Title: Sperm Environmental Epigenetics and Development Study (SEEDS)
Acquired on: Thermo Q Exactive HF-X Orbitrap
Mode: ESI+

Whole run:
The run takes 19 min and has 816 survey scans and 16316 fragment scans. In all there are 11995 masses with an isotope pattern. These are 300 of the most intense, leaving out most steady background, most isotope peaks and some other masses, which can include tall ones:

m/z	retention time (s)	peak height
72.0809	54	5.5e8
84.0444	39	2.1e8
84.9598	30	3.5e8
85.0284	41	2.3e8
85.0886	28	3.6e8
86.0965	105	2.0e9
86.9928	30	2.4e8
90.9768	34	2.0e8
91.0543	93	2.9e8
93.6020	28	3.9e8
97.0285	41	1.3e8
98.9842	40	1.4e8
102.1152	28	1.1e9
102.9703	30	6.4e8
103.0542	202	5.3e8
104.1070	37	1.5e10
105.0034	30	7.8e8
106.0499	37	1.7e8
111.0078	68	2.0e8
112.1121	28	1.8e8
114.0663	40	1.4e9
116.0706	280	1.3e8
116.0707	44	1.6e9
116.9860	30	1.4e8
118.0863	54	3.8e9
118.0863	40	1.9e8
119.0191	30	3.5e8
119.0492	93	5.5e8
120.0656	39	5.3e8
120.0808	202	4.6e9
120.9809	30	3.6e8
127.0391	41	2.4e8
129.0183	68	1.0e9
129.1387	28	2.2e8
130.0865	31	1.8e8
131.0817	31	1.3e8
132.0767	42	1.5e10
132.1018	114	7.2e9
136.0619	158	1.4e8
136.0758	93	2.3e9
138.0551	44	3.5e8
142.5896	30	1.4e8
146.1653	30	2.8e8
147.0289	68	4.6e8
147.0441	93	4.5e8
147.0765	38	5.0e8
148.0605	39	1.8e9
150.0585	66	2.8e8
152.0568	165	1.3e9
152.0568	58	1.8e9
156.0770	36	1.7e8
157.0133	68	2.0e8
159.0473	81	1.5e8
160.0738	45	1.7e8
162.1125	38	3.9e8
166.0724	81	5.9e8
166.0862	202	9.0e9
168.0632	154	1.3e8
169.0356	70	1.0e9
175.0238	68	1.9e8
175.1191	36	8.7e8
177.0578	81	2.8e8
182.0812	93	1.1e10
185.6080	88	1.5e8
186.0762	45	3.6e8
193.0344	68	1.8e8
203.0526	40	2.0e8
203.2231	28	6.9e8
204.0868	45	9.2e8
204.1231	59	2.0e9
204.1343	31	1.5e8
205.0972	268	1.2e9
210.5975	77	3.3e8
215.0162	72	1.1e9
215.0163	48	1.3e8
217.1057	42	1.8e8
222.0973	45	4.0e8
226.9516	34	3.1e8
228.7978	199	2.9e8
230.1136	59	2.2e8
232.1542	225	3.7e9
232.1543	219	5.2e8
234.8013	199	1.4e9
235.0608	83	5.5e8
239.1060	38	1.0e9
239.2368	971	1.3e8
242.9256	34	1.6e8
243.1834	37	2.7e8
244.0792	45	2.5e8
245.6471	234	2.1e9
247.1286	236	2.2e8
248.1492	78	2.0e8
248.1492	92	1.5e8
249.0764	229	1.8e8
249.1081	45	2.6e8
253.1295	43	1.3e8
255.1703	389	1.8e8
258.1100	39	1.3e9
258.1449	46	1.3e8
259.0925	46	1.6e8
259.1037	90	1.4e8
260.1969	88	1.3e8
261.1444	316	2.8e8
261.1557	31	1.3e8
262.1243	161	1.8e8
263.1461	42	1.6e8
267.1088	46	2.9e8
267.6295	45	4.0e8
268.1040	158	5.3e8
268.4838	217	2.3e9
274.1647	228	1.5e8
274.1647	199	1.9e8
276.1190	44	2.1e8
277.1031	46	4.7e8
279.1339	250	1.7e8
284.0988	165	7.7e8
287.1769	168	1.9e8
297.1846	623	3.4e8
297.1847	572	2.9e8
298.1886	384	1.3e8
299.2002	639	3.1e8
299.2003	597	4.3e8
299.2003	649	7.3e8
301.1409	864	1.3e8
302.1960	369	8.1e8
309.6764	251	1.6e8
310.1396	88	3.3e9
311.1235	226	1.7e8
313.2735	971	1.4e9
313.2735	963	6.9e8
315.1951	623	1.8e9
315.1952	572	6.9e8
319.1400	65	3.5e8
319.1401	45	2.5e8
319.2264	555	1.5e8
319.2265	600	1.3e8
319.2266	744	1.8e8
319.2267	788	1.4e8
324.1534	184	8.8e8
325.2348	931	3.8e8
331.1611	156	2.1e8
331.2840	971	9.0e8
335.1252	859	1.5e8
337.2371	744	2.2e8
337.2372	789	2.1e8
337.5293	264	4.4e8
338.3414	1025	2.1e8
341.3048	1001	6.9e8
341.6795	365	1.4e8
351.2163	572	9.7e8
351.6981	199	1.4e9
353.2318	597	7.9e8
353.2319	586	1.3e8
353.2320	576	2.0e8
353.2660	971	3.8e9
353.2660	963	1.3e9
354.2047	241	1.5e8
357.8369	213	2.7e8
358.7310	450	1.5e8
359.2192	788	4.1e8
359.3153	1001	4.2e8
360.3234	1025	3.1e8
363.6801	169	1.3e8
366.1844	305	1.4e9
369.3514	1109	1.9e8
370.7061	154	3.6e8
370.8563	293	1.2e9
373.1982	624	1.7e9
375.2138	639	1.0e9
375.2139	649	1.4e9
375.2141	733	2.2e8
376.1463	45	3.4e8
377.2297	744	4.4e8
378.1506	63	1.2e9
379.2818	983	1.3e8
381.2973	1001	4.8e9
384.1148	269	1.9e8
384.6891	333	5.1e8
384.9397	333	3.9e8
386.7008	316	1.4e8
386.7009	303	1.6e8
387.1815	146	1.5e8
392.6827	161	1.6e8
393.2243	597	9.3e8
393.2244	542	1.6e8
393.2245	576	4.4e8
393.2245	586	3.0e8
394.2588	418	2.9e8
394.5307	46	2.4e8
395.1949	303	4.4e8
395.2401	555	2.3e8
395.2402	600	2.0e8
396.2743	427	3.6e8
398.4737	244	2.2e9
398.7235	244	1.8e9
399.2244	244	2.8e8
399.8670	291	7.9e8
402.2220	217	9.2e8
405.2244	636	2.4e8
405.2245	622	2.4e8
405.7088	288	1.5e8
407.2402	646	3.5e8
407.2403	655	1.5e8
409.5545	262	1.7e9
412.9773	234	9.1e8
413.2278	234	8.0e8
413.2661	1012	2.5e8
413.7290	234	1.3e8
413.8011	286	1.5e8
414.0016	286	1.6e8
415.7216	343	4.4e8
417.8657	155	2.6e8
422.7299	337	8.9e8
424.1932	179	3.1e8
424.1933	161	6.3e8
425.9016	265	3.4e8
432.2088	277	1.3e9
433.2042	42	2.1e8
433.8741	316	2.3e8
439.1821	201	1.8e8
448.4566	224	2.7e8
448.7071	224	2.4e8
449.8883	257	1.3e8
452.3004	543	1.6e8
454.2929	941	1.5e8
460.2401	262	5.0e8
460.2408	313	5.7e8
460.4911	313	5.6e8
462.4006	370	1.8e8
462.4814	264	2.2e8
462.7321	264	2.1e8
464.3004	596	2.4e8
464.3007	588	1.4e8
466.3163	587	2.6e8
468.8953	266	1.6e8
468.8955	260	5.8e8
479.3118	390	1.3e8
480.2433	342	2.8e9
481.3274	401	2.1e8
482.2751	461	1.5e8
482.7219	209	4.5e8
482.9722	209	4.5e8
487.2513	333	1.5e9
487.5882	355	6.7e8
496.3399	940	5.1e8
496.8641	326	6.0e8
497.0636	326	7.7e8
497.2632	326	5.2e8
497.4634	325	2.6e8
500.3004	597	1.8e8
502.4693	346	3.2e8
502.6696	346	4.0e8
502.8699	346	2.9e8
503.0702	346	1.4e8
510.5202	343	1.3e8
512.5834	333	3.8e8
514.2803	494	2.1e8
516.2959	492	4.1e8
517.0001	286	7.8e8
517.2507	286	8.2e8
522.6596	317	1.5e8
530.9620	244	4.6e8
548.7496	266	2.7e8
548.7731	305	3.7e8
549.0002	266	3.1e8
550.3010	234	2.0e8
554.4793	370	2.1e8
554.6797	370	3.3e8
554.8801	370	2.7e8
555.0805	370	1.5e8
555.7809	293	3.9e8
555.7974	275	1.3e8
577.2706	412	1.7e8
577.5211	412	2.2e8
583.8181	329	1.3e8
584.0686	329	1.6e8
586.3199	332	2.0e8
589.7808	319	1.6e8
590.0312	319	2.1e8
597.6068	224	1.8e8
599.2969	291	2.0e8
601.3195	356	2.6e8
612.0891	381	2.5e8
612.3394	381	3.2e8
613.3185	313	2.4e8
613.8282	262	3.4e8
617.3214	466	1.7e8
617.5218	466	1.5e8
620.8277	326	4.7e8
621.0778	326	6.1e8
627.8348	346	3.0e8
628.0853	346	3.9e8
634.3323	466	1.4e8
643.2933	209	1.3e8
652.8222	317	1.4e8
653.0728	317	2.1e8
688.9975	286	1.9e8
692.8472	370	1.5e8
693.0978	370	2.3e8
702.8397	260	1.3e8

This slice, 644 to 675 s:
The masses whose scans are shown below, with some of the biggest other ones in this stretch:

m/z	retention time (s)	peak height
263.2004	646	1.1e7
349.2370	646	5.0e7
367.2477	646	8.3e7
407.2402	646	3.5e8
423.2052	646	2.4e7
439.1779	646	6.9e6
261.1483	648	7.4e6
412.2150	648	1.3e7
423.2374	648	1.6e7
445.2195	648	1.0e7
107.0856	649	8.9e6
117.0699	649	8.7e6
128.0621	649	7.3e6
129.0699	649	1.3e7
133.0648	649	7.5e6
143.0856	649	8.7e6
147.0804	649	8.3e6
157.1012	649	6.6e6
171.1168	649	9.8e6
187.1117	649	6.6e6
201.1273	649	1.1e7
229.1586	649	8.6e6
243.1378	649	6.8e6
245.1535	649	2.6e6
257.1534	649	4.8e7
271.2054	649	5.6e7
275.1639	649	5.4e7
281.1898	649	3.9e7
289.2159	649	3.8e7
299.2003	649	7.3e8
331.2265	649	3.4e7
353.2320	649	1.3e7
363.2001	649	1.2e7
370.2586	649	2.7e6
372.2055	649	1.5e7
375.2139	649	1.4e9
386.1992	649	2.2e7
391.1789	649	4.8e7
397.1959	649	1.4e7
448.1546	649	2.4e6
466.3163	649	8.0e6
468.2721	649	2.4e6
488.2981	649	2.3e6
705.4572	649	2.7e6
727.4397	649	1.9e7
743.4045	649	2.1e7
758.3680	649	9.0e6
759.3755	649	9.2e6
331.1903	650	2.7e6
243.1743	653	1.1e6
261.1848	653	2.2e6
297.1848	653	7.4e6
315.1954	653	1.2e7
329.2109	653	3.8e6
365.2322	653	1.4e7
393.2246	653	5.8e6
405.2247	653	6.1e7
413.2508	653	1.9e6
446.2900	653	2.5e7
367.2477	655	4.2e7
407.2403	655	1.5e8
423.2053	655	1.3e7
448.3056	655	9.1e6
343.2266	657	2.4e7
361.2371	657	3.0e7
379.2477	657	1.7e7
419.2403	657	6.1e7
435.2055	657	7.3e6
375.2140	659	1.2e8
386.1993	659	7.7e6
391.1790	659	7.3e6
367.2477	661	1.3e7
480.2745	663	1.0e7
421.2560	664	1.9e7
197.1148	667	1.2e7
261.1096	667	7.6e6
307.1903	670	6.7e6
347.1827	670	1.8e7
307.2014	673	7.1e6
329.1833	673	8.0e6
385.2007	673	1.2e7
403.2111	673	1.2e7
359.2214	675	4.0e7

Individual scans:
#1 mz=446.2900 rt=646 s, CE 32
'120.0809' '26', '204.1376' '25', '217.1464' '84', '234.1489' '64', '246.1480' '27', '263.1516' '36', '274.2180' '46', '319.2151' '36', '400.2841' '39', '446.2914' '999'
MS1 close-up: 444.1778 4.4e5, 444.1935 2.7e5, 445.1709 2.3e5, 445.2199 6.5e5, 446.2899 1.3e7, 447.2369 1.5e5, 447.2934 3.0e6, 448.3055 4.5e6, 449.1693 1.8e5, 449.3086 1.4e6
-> The ion is C26H40NO5+. Confidence 0.91.
Peak formulas, by exact mass:
- 120.0809 C8H10N+
- 204.1376 C13H18NO+
- 217.1464 C14H19NO+•
- 234.1489 C14H20NO2+
- 263.1516 C15H21NO3+•
- 319.2151 C19H29NO3+•
- 400.2841 C25H38NO3+ loss of CH2O2
- 446.2914 C26H40NO5+ (precursor)

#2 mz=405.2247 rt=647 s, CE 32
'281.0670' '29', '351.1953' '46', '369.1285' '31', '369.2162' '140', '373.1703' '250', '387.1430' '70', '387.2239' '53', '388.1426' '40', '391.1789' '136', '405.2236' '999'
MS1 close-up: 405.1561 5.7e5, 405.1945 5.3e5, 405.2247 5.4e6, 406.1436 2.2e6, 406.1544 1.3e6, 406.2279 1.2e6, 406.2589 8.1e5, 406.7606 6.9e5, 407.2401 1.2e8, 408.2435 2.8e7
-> Ion formula probably C21H34NaO6+. A better scan would help confirm this.

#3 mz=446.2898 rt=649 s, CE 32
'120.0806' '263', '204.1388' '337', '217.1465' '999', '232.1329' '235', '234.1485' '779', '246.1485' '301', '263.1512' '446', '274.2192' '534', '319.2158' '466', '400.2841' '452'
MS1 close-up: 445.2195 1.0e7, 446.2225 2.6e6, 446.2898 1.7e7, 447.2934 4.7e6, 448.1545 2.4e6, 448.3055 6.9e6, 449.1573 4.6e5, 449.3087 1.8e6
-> Neutral losses: CH2O2 to 400.2841. Fragments with one fitting formula: 120.0806 C8H10N+. Possible markers: 120.0806 (phenylalanine immonium).

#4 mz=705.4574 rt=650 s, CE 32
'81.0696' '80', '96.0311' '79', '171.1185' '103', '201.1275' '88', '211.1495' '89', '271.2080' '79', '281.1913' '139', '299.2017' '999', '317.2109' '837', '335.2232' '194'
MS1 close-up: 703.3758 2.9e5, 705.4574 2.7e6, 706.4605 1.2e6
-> The ion is C40H65O10+. Confidence 0.95.
Peak formulas, by exact mass:
- 81.0696 C6H9+
- 201.1275 C14H17O+
- 281.1913 C20H25O+
- 299.2017 C20H27O2+
- 317.2109 C20H29O3+
- 335.2232 C20H31O4+

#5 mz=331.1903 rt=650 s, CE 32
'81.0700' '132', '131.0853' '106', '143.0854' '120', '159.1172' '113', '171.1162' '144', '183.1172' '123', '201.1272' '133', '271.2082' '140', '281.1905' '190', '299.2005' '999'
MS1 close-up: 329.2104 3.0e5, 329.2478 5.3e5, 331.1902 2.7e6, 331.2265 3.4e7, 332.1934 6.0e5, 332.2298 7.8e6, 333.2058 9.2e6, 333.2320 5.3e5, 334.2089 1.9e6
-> The ion is C20H27O4+. The spectrum may be mixed.

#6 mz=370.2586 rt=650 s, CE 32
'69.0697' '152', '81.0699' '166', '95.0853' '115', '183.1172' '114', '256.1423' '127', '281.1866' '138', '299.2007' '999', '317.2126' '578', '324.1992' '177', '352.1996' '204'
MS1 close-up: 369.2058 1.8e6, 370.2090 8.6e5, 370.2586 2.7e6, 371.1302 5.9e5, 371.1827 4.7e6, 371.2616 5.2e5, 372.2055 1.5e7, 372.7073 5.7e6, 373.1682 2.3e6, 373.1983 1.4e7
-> The ion is C20H36NO5+. Confidence 0.92.
Peak formulas, by exact mass:
- 69.0697 C5H9+
- 81.0699 C6H9+
- 95.0853 C7H11+
- 183.1172 C14H15+
- 299.2007 C20H27O2+

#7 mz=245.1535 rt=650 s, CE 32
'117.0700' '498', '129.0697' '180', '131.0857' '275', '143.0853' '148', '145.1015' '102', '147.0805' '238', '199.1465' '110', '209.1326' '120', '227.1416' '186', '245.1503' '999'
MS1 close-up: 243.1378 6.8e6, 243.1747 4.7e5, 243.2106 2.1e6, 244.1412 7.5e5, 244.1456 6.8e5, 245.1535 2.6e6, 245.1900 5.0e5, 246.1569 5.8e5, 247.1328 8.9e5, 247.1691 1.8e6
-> Ranked ion formulas (unconfirmed): C16H21O2+, score 0.92. Assuming C16H21O2+: fragment formulas: 209.1326 C16H17+, 147.0805 C10H11O+, 145.1015 C11H13+, 143.0853 C11H11+, 131.0857 C10H11+, 129.0697 C10H9+, 117.0700 C9H9+. Neutral losses: 2 H2O to 209.1326.

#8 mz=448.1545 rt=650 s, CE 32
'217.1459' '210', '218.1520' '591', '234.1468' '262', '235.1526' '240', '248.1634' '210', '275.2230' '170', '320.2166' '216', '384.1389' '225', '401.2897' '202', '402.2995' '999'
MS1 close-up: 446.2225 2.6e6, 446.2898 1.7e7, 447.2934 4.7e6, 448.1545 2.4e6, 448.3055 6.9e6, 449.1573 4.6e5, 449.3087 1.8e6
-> Not annotated. The spectrum may be mixed.

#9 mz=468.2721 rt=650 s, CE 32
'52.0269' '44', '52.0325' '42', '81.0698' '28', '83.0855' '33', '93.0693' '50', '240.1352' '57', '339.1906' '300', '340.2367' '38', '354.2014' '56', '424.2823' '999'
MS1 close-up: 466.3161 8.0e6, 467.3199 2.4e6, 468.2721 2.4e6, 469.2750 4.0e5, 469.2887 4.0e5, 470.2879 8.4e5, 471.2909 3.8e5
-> Ion formula probably C26H39NNaO5+. Another ion of the same compound would help confirm this. Confidence 0.89.
Peak formulas, by exact mass:
- 93.0693 C7H9+
- 240.1352 C14H19NNaO+
- 424.2823 C25H39NNaO3+ loss of CO2

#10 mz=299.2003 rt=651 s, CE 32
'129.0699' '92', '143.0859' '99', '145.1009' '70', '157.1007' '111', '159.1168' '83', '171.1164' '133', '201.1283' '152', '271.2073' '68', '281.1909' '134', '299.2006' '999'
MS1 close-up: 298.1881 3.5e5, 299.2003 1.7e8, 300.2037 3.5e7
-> The ion is C20H27O2+. Confidence 1.00.
Peak formulas, by exact mass:
- 129.0699 C10H9+ loss of C10H18O2
- 143.0859 C11H11+ loss of C9H16O2
- 145.1009 C11H13+ loss of C9H14O2
- 157.1007 C12H13+ loss of C8H14O2
- 159.1168 C12H15+ loss of C8H12O2
- 171.1164 C13H15+ loss of C7H12O2
- 201.1283 C14H17O+ loss of C6H10O
- 281.1909 C20H25O+ loss of H2O
- 299.2006 C20H27O2+ (precursor)

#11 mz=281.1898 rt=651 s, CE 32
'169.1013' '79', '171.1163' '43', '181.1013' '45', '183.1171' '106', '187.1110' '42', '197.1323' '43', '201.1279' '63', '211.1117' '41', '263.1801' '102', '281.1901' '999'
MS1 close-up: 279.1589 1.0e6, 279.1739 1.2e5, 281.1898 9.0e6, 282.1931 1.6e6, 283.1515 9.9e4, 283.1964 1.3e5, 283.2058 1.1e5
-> The ion is C20H25O+. Confidence 0.99.
Peak formulas, by exact mass:
- 169.1013 C13H13+ loss of C7H12O
- 171.1163 C13H15+ loss of C7H10O
- 181.1013 C14H13+ loss of C6H12O
- 183.1171 C14H15+ loss of C6H10O
- 187.1110 C13H15O+ loss of C7H10
- 197.1323 C15H17+ loss of C5H8O
- 201.1279 C14H17O+ loss of C6H8
- 211.1117 C15H15O+ loss of C5H10
- 263.1801 C20H23+ loss of H2O
- 281.1901 C20H25O+ (precursor)

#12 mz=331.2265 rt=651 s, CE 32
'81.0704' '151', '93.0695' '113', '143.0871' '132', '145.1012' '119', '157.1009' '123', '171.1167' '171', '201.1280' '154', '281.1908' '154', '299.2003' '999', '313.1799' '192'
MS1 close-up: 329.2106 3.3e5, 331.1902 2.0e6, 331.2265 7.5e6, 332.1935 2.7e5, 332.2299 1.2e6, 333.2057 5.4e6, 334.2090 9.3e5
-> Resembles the [M+H]+ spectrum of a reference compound (CCCCC=CC=CC1=C(C=CCCCCC(=O)O)CCC1=O, m/z 317.2111); the precursor differs by +CH2. That gives C21H30O3 ([M+H]+). The scaffold is a hypothesis.
Peak formulas, by exact mass:
- 81.0704 C6H9+
- 93.0695 C7H9+
- 145.1012 C11H13+ loss of C10H18O3
- 157.1009 C12H13+ loss of C9H18O3
- 171.1167 C13H15+ loss of C8H16O3
- 201.1280 C14H17O+ loss of C7H14O2
- 281.1908 C20H25O+
- 299.2003 C20H27O2+ loss of CH4O

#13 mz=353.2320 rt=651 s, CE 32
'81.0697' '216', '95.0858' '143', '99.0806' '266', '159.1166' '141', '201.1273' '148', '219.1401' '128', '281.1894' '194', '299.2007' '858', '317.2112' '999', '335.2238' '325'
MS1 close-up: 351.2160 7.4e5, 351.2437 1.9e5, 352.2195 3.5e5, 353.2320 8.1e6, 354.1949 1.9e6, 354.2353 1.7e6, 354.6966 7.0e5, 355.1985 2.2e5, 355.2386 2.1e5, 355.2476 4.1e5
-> The ion is C20H33O5+. Confidence 0.99.
Peak formulas, by exact mass:
- 81.0697 C6H9+
- 95.0858 C7H11+
- 99.0806 C6H11O+
- 159.1166 C12H15+ loss of C8H18O5
- 281.1894 C20H25O+
- 299.2007 C20H27O2+ loss of 3 H2O
- 317.2112 C20H29O3+ loss of 2 H2O

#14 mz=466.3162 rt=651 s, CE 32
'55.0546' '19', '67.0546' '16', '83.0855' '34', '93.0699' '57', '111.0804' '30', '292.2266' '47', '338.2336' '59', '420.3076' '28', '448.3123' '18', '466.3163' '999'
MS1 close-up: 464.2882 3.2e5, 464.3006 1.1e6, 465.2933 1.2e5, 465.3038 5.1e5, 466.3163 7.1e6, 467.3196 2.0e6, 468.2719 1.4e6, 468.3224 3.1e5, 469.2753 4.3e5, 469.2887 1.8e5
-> The ion is C26H44NO6+. Confidence 0.96.
Peak formulas, by exact mass:
- 55.0546 C4H7+
- 67.0546 C5H7+
- 83.0855 C6H11+
- 93.0699 C7H9+
- 111.0804 C7H11O+
- 292.2266 C18H30NO2+ loss of C8H14O4
- 338.2336 C19H32NO4+ loss of C7H12O2
- 466.3163 C26H44NO6+ (precursor)

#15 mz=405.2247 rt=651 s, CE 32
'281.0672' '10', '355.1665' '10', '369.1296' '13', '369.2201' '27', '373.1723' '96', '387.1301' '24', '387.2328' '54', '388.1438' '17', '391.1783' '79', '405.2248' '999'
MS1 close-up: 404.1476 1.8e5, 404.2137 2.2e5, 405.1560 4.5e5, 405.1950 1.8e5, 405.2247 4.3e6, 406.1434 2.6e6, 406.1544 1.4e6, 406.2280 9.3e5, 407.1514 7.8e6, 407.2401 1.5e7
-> Ion formula probably C21H34NaO6+. A better scan would help confirm this.

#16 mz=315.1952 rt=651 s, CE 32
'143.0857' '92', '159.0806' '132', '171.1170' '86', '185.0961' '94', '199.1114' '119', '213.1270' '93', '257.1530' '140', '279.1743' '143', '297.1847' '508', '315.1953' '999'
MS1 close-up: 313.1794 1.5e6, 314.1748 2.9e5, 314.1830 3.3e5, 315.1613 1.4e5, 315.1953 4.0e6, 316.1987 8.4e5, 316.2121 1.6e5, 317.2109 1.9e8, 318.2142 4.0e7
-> The ion is C20H27O3+. Confidence 1.00.
Peak formulas, by exact mass:
- 143.0857 C11H11+ loss of C9H16O3
- 159.0806 C11H11O+ loss of C9H16O2
- 171.1170 C13H15+ loss of C7H12O3
- 185.0961 C13H13O+ loss of C7H14O2
- 199.1114 C14H15O+ loss of C6H12O2
- 213.1270 C15H17O+ loss of C5H10O2
- 257.1530 C17H21O2+ loss of C3H6O
- 279.1743 C20H23O+ loss of 2 H2O
- 297.1847 C20H25O2+ loss of H2O
- 315.1953 C20H27O3+ (precursor)

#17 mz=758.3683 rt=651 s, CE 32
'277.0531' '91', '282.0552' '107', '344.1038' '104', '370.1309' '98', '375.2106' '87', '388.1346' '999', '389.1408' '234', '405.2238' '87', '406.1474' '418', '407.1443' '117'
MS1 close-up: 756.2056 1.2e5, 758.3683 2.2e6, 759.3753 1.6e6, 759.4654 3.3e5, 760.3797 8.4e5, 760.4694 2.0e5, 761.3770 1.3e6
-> Ranked ion formulas (unconfirmed): C33H57N3NaO15+, score 0.19.

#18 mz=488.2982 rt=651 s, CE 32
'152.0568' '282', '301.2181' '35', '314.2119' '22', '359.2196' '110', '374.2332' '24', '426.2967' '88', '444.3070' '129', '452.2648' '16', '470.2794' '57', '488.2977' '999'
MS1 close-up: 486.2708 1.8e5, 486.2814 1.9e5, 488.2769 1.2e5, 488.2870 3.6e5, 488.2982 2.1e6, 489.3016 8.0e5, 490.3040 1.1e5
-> The ion is C26H43NNaO6+. Another ion of the same compound would help confirm this.

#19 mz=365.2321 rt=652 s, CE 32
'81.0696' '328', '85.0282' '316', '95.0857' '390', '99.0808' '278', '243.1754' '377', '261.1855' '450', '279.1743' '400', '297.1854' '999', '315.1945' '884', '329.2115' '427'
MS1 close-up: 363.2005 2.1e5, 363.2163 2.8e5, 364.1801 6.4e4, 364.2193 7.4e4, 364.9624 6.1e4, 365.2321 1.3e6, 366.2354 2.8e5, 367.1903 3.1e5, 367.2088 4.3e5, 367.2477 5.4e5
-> The ion is C21H33O5+. Confidence 0.96.
Peak formulas, by exact mass:
- 81.0696 C6H9+
- 85.0282 C4H5O2+
- 95.0857 C7H11+
- 99.0808 C6H11O+
- 243.1754 C17H23O+ loss of C4H10O4
- 261.1855 C17H25O2+ loss of C4H8O3
- 279.1743 C20H23O+
- 297.1854 C20H25O2+
- 315.1945 C20H27O3+
- 329.2115 C21H29O3+ loss of 2 H2O

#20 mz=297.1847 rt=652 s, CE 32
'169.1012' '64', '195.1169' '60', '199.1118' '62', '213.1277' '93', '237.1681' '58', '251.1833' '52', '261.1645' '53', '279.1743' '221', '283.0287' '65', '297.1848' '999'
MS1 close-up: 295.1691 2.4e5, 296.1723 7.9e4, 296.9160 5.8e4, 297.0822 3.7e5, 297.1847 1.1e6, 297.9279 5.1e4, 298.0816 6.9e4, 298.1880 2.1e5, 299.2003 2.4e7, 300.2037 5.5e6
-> The ion is C20H25O2+. Confidence 1.00.
Peak formulas, by exact mass:
- 169.1012 C13H13+ loss of C7H12O2
- 195.1169 C15H15+ loss of C5H10O2
- 199.1118 C14H15O+ loss of C6H10O
- 213.1277 C15H17O+ loss of C5H8O
- 261.1645 C20H21+ loss of 2 H2O
- 279.1743 C20H23O+ loss of H2O
- 297.1848 C20H25O2+ (precursor)

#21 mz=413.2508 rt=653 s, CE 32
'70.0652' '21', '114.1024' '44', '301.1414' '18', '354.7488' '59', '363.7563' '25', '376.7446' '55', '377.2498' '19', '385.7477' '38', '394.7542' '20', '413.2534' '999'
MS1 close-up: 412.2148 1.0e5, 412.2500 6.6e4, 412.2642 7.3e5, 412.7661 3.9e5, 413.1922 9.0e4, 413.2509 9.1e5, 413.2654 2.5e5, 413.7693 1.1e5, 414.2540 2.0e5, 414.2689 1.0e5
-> Fragments with one fitting formula: 114.1024 C5H12N3+, 70.0652 C4H8N+. Possible markers: 70.0652 (proline immonium).

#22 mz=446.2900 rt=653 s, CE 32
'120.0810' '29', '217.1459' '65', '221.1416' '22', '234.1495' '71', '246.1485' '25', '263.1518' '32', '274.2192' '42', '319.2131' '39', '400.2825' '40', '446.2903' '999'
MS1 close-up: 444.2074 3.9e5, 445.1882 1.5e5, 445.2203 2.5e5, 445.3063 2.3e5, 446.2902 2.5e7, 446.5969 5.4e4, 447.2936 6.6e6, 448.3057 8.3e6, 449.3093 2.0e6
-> The ion is C26H40NO5+. Confidence 0.91.
Peak formulas, by exact mass:
- 120.0810 C8H10N+
- 217.1459 C14H19NO+•
- 221.1416 C13H19NO2+•
- 234.1495 C14H20NO2+
- 246.1485 C15H20NO2+
- 263.1518 C15H21NO3+•
- 446.2903 C26H40NO5+ (precursor)

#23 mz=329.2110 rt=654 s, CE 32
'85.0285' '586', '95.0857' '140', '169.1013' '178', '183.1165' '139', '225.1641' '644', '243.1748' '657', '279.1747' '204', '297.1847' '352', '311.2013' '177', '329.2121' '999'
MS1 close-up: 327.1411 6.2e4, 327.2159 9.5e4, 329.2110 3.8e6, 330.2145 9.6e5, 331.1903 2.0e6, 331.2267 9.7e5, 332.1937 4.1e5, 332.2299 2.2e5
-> Comes out with scan 19, which has this ion among its fragments, so it may be a piece formed before the scan. Without that clue: The ion is C21H29O3+. Confidence 1.00.
Peak formulas, by exact mass:
- 85.0285 C4H5O2+
- 95.0857 C7H11+
- 169.1013 C13H13+ loss of C8H16O3
- 183.1165 C14H15+ loss of C7H14O3
- 225.1641 C17H21+ loss of C4H8O3
- 243.1748 C17H23O+ loss of C4H6O2
- 279.1747 C20H23O+
- 297.1847 C20H25O2+ loss of CH4O
- 311.2013 C21H27O2+ loss of H2O
- 329.2121 C21H29O3+ (precursor)

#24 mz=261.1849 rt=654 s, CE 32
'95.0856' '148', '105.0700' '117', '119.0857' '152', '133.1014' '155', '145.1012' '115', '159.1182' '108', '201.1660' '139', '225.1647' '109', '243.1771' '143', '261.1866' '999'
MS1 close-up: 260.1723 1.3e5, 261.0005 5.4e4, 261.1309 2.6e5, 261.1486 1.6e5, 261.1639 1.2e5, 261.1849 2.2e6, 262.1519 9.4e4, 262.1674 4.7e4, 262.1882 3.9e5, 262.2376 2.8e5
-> Appears at about the same time as scan 19, whose fragments include this mass, so it may be a piece broken off in the ion source. From this scan alone: The ion is C17H25O2+. Confidence 0.99.
Peak formulas, by exact mass:
- 95.0856 C7H11+ loss of C10H14O2
- 105.0700 C8H9+ loss of C9H16O2
- 119.0857 C9H11+ loss of C8H14O2
- 133.1014 C10H13+ loss of C7H12O2
- 145.1012 C11H13+ loss of C6H12O2
- 225.1647 C17H21+ loss of 2 H2O
- 261.1866 C17H25O2+ (precursor)

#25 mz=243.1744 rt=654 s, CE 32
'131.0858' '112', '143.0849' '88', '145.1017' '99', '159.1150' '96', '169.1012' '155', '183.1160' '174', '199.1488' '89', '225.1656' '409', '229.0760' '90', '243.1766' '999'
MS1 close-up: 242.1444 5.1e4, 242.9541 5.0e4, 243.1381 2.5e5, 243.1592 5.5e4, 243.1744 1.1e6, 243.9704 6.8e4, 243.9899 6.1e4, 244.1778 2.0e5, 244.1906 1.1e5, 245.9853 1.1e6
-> Fragments with one fitting formula: 169.1012 C13H13+, 145.1017 C11H13+, 131.0858 C10H11+.

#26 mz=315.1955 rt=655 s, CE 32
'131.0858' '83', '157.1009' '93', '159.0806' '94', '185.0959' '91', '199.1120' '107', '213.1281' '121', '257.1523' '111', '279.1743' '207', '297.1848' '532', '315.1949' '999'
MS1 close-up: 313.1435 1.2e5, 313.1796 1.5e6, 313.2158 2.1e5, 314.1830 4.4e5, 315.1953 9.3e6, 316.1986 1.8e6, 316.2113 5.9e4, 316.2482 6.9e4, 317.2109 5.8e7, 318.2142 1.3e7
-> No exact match. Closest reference: 5,9-dimethyltetracyclo[11.2.1.0,.0,]hexadecane-5,14-dicarboxylic acid, CC1(C(=O)O)CCCC2(C)C3CCC4CC3(CCC12)CC4C(=O)O ([M+H-H2O]+ 317.2111), shifted by -2.0157 (-H2). That gives C20H27O3+. Treat the relationship as a lead only.
Peak formulas, by exact mass:
- 131.0858 C10H11+ loss of C10H16O3
- 157.1009 C12H13+ loss of C8H14O3
- 185.0959 C13H13O+ loss of C7H14O2
- 213.1281 C15H17O+ loss of C5H10O2
- 279.1743 C20H23O+ loss of 2 H2O
- 297.1848 C20H25O2+ loss of H2O
- 315.1949 C20H27O3+ (precursor)

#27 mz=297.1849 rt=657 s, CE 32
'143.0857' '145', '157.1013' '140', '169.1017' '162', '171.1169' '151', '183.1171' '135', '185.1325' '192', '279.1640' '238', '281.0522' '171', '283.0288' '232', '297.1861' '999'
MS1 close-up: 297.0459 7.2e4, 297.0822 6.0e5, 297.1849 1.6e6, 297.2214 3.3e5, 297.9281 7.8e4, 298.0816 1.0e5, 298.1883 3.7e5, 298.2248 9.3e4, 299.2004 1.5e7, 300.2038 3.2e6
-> Ion formula probably C20H25O2+. Confidence 0.78.
Peak formulas, by exact mass:
- 143.0857 C11H11+ loss of C9H14O2
- 157.1013 C12H13+ loss of C8H12O2
- 169.1017 C13H13+ loss of C7H12O2
- 171.1169 C13H15+ loss of C7H10O2
- 183.1171 C14H15+ loss of C6H10O2
- 185.1325 C14H17+ loss of C6H8O2
- 297.1861 C20H25O2+ (precursor)

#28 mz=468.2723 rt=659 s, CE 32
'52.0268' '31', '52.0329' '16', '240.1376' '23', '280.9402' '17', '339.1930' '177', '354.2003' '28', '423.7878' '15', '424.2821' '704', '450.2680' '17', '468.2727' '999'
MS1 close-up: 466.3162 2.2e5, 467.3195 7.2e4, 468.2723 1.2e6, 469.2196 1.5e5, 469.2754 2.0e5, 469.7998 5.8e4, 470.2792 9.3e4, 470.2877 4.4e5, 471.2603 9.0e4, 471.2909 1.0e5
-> Ion formula probably C26H39NNaO5+. Another ion of the same compound would help confirm this. Confidence 0.89.
Peak formulas, by exact mass:
- 339.1930 C20H28NaO3+ loss of C6H11NO2
- 424.2821 C25H39NNaO3+ loss of CO2
- 468.2727 C26H39NNaO5+ (precursor)

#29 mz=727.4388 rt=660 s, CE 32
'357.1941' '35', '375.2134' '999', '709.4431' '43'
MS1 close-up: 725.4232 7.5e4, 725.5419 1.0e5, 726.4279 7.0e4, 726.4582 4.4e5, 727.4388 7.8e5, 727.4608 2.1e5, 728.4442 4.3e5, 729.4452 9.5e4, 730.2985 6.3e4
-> Comes out with scan 6, and the two masses fit one molecule, C20H32O5, as [M+NH4]+ there and [2M+Na]+ here. So this ion is probably C40H64NaO10+.
Peak formulas, by exact mass:
- 375.2134 C20H32NaO5+

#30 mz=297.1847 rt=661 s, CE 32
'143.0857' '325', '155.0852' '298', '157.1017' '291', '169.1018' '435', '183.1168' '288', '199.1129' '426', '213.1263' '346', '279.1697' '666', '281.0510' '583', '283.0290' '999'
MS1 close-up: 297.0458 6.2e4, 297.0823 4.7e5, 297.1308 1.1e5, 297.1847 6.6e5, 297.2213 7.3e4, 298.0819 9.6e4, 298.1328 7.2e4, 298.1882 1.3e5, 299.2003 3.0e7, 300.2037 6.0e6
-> Fragments with one fitting formula: 169.1018 C13H13+, 157.1017 C12H13+, 155.0852 C12H11+, 143.0857 C11H11+. The spectrum may be mixed.

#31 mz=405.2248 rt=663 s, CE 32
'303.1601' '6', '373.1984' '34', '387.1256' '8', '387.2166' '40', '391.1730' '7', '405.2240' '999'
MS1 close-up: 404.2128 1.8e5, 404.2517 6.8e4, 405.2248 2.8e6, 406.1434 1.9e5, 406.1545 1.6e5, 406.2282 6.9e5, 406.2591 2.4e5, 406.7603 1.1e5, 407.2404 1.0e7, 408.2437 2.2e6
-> Likely formula C21H34O6 ([M+Na]+, ion C21H34NaO6+).

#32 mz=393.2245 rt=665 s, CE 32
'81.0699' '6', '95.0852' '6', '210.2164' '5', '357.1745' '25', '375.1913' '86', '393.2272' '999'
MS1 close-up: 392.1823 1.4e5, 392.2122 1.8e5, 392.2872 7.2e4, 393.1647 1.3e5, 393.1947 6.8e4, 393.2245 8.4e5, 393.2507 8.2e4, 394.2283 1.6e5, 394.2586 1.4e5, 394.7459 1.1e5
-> The ion is C20H34NaO6+. A better scan would help confirm this.

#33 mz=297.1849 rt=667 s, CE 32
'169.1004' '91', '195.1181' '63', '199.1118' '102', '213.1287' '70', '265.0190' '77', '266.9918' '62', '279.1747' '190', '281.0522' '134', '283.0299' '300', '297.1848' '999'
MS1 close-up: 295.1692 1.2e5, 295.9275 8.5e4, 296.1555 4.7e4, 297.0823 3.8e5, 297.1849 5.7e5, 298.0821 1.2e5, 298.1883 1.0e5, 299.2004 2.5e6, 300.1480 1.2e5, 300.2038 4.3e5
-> Ion formula probably C20H25O2+. A better scan would help confirm this. Confidence 0.77.
Peak formulas, by exact mass:
- 169.1004 C13H13+ loss of C7H12O2
- 199.1118 C14H15O+ loss of C6H10O
- 279.1747 C20H23O+ loss of H2O
- 297.1848 C20H25O2+ (precursor)

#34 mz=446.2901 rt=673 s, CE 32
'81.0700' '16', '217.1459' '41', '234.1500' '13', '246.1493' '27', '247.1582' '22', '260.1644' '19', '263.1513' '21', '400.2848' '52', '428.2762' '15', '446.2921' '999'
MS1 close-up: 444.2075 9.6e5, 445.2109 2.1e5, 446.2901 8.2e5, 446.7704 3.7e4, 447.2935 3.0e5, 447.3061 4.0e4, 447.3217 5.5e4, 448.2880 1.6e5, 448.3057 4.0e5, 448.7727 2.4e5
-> Ion formula probably C26H40NO5+. Confidence 0.89.
Peak formulas, by exact mass:
- 81.0700 C6H9+
- 217.1459 C14H19NO+•
- 234.1500 C14H20NO2+
- 246.1493 C15H20NO2+
- 260.1644 C16H22NO2+ loss of C10H18O3
- 263.1513 C15H21NO3+•
- 400.2848 C25H38NO3+ loss of CH2O2
- 446.2921 C26H40NO5+ (precursor)

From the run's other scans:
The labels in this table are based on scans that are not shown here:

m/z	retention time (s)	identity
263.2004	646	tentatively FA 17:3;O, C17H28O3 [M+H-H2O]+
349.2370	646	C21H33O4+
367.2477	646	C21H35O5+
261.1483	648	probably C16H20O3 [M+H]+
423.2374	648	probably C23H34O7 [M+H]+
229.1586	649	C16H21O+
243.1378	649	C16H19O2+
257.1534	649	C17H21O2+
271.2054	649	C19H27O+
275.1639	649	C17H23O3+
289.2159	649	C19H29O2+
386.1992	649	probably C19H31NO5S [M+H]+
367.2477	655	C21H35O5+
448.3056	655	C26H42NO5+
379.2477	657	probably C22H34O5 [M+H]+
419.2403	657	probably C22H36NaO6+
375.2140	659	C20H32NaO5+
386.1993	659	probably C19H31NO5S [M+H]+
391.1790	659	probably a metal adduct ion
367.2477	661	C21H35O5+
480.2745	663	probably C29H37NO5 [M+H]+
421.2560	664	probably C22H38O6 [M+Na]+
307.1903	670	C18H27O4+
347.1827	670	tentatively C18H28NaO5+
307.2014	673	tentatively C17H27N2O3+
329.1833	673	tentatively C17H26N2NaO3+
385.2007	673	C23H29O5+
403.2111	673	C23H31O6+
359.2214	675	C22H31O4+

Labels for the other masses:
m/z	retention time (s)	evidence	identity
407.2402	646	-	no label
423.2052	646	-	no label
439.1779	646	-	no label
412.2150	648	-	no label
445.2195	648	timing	probably [M+Na]+ of the molecule that gives 423.2374 (C23H34O7)
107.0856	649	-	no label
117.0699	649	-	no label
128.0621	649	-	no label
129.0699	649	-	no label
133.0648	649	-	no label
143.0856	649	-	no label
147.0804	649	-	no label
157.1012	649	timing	probably an in-source fragment of the molecule that gives 331.2265 (C21H30O3)
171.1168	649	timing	probably an in-source fragment of the molecule that gives 331.2265 (C21H30O3)
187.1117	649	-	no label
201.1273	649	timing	probably an in-source fragment of the molecule that gives 331.2265 (C21H30O3)
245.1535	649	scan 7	no label
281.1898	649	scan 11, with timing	C20H25O+, probably an in-source fragment of the molecule that gives 331.2265 (C21H30O3)
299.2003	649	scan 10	C20H27O2+
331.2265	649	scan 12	probably C21H30O3 [M+H]+
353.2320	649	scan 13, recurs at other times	C20H33O5+ (perhaps background, or a peak's tail)
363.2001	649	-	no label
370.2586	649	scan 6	C20H36NO5+, which with 375.2139, 397.1959, 705.4572 and 727.4397 fits [M+NH4]+ of C20H32O5
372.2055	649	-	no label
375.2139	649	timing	probably [M+Na]+ of the molecule that gives 370.2586 (C20H32O5)
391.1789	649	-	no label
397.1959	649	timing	probably [M+2Na-H]+ of the molecule that gives 370.2586 (C20H32O5)
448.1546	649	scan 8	no label
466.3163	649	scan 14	C26H44NO6+
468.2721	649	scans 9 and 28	tentatively C26H39NNaO5+
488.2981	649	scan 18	probably C26H43NNaO6+
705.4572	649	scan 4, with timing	probably [2M+H]+ of the molecule that gives 370.2586 (C20H32O5)
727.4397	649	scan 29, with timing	probably [2M+Na]+ of the molecule that gives 370.2586 (C20H32O5)
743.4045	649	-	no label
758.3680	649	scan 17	no label
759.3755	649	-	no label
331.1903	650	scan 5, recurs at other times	probably C20H27O4+ (the spectrum may be mixed) (perhaps background, or a peak's tail)
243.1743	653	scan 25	no label
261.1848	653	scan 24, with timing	C17H25O2+, probably an in-source fragment of the molecule that gives 365.2322 (C21H33O5+)
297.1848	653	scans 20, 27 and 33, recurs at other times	C20H25O2+ (perhaps background, or a peak's tail)
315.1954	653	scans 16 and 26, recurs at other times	C20H27O3+ (perhaps background, or a peak's tail)
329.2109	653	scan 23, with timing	C21H29O3+, probably an in-source fragment of the molecule that gives 365.2322 (C21H33O5+)
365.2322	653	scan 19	C21H33O5+
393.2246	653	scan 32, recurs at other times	probably C20H34NaO6+ (perhaps background, or a peak's tail)
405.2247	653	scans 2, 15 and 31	probably C21H34O6 [M+Na]+
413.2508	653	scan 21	no label
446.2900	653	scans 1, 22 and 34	C26H40NO5+
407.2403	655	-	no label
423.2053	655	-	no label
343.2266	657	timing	probably [M+H-2H2O]+ of the molecule that gives 379.2477 (C22H34O5)
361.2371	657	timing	probably [M+H-H2O]+ of the molecule that gives 379.2477 (C22H34O5)
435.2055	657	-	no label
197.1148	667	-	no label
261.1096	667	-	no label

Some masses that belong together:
- At 648 s, 2 masses probably come from one molecule, C23H34O7: 423.2374 [M+H]+ and 445.2195 [M+Na]+.
- At 649 s, 5 masses probably come from one molecule, C21H30O3: 331.2265 [M+H]+, 157.1012 fragment, 171.1168 fragment, 201.1273 fragment and 281.1898 fragment.
- At 649 s, 5 masses probably come from one molecule, C20H32O5: 370.2586 [M+NH4]+, 375.2139 [M+Na]+, 397.1959 [M+2Na-H]+, 705.4572 [2M+H]+ and 727.4397 [2M+Na]+.
- At 657 s, 3 masses probably come from one molecule, C22H34O5: 379.2477 [M+H]+, 361.2371 [M+H-H2O]+ and 343.2266 [M+H-2H2O]+.